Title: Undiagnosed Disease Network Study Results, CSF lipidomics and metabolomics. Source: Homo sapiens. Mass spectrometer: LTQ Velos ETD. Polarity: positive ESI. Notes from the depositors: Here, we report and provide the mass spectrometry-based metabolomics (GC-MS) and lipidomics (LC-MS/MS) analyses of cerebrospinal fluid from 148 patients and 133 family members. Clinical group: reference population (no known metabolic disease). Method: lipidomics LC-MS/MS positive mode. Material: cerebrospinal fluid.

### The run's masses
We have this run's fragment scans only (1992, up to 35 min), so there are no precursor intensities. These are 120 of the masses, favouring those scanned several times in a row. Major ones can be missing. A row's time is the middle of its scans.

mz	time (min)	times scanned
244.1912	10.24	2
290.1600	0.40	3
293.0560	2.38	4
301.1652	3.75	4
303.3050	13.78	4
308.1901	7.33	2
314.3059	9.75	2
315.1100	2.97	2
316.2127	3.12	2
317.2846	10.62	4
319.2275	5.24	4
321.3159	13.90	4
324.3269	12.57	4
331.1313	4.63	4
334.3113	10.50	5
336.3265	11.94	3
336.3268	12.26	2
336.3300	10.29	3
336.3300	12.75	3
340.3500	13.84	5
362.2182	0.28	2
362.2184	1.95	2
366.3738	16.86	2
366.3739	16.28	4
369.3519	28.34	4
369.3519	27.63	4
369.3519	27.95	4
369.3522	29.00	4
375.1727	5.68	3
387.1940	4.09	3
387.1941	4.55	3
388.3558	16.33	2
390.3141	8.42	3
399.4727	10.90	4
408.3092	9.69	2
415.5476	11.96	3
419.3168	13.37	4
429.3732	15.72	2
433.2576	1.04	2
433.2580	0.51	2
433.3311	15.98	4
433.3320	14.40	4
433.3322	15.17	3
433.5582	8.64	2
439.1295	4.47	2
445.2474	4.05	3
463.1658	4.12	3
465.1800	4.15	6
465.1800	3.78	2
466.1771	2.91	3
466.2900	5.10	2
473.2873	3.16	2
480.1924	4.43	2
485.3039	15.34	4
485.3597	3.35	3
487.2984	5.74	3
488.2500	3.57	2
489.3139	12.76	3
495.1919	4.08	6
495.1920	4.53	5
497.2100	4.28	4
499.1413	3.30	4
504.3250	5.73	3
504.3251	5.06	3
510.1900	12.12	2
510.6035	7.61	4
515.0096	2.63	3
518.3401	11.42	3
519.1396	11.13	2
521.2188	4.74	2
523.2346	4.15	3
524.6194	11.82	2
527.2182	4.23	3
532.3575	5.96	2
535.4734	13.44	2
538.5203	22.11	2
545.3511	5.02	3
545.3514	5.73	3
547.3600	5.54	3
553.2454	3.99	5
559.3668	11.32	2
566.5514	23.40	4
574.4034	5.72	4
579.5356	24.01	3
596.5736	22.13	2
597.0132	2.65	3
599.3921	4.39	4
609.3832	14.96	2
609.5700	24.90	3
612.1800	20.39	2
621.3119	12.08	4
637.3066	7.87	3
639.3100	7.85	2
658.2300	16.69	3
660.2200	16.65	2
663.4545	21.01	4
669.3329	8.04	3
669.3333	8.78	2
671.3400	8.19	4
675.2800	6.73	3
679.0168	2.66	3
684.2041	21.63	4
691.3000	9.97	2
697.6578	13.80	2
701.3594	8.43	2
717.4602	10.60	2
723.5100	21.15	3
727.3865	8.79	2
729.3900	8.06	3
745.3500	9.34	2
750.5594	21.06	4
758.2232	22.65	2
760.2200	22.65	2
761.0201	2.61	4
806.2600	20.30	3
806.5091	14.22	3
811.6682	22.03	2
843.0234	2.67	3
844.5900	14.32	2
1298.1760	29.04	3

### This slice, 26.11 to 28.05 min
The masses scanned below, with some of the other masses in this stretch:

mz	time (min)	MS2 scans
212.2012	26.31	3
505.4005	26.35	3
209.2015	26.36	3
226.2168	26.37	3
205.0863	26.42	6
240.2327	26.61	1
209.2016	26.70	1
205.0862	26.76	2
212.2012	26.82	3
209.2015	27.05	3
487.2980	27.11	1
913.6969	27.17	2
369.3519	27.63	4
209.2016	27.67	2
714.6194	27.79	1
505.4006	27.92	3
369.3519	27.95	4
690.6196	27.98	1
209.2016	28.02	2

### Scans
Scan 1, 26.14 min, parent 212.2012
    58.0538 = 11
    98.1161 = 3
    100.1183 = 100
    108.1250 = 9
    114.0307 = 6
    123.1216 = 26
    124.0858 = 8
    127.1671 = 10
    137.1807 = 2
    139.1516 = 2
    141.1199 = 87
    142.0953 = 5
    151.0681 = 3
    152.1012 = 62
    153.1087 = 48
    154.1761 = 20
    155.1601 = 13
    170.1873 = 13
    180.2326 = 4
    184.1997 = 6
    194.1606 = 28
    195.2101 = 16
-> Best ion formula, uncertain: C13H26NO+. This scan alone may not settle the call. Some main peaks are unassigned, so the spectrum may be mixed.

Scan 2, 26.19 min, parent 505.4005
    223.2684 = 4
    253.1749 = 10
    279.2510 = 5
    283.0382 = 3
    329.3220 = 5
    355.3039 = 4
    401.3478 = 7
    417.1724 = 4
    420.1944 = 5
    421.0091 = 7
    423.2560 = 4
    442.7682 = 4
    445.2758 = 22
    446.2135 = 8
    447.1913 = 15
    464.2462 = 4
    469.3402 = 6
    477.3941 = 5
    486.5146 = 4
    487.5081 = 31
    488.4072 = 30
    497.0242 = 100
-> Likely siloxane background ion. This scan alone may not settle the call.

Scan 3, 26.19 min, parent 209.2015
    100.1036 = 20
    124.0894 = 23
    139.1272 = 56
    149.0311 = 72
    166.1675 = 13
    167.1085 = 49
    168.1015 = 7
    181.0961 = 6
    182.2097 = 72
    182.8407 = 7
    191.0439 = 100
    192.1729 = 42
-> Composition C13H25N2+; not identified further. This scan alone may not settle the call.

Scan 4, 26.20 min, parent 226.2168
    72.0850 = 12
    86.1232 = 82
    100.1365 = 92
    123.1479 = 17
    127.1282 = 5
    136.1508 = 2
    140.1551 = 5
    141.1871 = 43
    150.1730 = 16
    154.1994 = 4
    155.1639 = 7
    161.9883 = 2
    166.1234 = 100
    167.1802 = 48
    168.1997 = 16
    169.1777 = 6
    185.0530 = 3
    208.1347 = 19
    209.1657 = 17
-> Small ions: 167.1802 C12H23+.

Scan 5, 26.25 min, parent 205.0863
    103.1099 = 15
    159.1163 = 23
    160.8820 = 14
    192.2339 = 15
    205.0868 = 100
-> Best ion formula, uncertain: C12H13O3+. This scan alone may not settle the call.

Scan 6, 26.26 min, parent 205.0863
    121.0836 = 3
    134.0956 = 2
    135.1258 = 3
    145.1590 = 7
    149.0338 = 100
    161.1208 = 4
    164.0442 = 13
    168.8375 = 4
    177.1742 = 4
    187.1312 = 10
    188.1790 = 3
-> Best ion formula, uncertain: C12H13O3+. This scan alone may not settle the call. Some main peaks are unassigned, so the spectrum may be mixed.

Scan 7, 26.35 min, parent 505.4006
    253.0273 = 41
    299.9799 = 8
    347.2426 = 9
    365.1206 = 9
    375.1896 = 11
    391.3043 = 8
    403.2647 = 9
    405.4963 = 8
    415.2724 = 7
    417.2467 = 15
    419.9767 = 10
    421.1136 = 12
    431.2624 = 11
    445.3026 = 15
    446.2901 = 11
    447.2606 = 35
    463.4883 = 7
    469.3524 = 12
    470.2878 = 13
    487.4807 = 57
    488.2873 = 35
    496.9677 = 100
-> Best ion formula, uncertain: C30H53N2O4+. This scan alone may not settle the call.

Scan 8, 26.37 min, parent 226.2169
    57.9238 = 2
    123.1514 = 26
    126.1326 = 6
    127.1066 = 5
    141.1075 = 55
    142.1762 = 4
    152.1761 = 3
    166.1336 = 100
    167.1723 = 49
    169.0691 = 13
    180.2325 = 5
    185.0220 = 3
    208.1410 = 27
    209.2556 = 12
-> Best ion formula, uncertain: C14H28NO+. This scan alone may not settle the call.

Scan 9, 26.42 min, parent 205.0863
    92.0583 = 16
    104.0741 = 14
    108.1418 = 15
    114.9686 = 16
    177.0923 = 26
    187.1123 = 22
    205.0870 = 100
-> Best ion formula, uncertain: C12H13O3+.

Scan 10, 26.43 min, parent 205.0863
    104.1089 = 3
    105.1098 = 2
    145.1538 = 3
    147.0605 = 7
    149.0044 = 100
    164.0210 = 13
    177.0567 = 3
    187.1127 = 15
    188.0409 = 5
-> Best ion formula, uncertain: C12H13O3+. This scan alone may not settle the call. Some main peaks are unassigned, so the spectrum may be mixed.

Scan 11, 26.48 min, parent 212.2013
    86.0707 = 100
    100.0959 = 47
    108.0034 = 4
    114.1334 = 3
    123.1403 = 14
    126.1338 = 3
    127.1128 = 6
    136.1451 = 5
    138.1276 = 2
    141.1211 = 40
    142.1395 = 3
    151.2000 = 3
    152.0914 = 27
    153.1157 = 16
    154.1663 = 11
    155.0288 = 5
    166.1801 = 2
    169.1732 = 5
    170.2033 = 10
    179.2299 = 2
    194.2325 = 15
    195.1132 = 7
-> Best ion formula, uncertain: C13H26NO+. Some main peaks are unassigned, so the spectrum may be mixed.

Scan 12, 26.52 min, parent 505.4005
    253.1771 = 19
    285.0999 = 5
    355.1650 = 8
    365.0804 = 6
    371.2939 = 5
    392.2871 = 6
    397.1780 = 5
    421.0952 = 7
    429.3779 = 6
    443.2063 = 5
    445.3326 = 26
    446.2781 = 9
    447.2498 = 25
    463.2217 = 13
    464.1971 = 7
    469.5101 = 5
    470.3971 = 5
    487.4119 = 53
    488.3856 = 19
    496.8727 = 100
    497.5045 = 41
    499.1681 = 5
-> Best ion formula, uncertain: C30H53N2O4+. This scan alone may not settle the call. Some main peaks are unassigned, so the spectrum may be mixed.

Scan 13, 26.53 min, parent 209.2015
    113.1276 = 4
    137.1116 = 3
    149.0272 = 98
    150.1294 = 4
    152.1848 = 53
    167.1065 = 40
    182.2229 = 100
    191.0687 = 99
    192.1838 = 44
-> Composition C13H25N2+; not identified further. This scan alone may not settle the call.

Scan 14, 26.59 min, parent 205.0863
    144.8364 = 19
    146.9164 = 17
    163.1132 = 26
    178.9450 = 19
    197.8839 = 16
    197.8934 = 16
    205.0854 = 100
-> Best ion formula, uncertain: C12H13O3+. This scan alone may not settle the call.

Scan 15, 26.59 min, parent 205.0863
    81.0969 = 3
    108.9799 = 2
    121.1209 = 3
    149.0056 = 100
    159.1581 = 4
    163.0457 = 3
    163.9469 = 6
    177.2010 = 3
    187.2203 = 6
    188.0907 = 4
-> Best ion formula, uncertain: C12H13O3+. This scan alone may not settle the call. Some main peaks are unassigned, so the spectrum may be mixed.

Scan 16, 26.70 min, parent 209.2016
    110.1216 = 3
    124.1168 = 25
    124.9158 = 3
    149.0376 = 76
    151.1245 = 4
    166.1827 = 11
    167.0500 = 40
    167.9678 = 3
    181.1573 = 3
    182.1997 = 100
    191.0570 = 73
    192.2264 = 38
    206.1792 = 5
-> Composition C13H25N2+; not identified further. This scan alone may not settle the call.

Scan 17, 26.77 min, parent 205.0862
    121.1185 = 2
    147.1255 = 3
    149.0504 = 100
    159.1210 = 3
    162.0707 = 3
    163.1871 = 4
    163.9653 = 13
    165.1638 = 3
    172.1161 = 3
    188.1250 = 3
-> Composition C12H13O3+; not identified further. This scan alone may not settle the call. Some main peaks are unassigned, so the spectrum may be mixed.

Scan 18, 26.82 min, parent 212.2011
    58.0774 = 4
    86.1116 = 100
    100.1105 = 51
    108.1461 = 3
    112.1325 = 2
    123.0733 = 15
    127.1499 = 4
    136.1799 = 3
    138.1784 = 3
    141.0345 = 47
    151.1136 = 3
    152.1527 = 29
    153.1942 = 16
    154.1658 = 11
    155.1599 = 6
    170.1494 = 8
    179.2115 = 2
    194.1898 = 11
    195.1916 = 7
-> Composition C13H26NO+; not identified further. This scan alone may not settle the call. Some main peaks are unassigned, so the spectrum may be mixed.

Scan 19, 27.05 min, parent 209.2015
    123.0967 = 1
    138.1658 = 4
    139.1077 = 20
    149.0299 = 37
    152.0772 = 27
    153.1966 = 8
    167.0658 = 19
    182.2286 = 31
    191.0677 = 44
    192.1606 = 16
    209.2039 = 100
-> Composition C13H25N2+; not identified further. This scan alone may not settle the call.

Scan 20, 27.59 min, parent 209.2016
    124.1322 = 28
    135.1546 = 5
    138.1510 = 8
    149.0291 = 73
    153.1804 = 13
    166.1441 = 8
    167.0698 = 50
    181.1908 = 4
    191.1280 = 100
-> Composition C13H25N2+; not identified further. This scan alone may not settle the call.

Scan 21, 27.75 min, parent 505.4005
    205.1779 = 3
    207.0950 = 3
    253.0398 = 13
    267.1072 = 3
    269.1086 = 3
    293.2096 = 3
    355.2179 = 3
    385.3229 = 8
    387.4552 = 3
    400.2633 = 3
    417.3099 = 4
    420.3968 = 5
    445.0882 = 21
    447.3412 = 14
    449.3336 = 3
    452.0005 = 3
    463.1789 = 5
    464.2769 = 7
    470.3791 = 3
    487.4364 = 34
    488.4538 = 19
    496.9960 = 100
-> Best ion formula, uncertain: C30H53N2O4+. This scan alone may not settle the call.

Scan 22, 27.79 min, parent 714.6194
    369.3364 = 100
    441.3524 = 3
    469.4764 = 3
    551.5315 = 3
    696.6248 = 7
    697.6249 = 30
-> Best ion formula, uncertain: C49H80NO2+. This scan alone may not settle the call.

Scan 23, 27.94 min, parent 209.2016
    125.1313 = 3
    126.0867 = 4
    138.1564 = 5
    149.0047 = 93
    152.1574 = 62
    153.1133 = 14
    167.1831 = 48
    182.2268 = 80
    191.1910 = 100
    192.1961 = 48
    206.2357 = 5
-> Composition C13H25N2+; not identified further. This scan alone may not settle the call.

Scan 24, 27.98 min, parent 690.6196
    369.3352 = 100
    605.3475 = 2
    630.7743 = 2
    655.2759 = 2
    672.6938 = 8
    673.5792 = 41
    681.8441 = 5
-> Best ion formula, uncertain: C47H80NO2+. This scan alone may not settle the call. Some main peaks are unassigned, so the spectrum may be mixed.

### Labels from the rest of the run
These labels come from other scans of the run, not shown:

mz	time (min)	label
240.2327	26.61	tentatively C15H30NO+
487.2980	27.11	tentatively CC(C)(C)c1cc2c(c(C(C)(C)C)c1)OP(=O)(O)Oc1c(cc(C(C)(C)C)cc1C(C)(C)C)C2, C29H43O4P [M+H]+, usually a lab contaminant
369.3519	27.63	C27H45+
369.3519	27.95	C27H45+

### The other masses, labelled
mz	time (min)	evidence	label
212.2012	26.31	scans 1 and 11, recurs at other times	tentatively C13H26NO+ (the spectrum may be mixed) (perhaps background, or a peak's tail)
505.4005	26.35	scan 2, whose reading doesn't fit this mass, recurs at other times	unknown (perhaps background, or a peak's tail)
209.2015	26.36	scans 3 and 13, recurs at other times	probably C13H25N2+ (perhaps background, or a peak's tail)
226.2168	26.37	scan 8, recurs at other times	tentatively C14H28NO+ (perhaps background, or a peak's tail)
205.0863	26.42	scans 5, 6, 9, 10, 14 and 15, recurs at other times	tentatively C12H13O3+ (perhaps background, or a peak's tail)
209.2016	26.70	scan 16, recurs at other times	probably C13H25N2+ (perhaps background, or a peak's tail)
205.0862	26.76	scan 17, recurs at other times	probably C12H13O3+ (the spectrum may be mixed) (perhaps background, or a peak's tail)
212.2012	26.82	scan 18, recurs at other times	probably C13H26NO+ (the spectrum may be mixed) (perhaps background, or a peak's tail)
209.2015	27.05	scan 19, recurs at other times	probably C13H25N2+ (perhaps background, or a peak's tail)
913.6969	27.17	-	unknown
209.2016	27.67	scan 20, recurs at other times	probably C13H25N2+ (perhaps background, or a peak's tail)
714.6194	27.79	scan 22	tentatively C49H80NO2+
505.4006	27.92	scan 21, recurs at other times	tentatively C30H53N2O4+ (perhaps background, or a peak's tail)
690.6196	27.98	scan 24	tentatively C47H80NO2+ (the spectrum may be mixed)
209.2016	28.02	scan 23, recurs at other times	probably C13H25N2+ (perhaps background, or a peak's tail)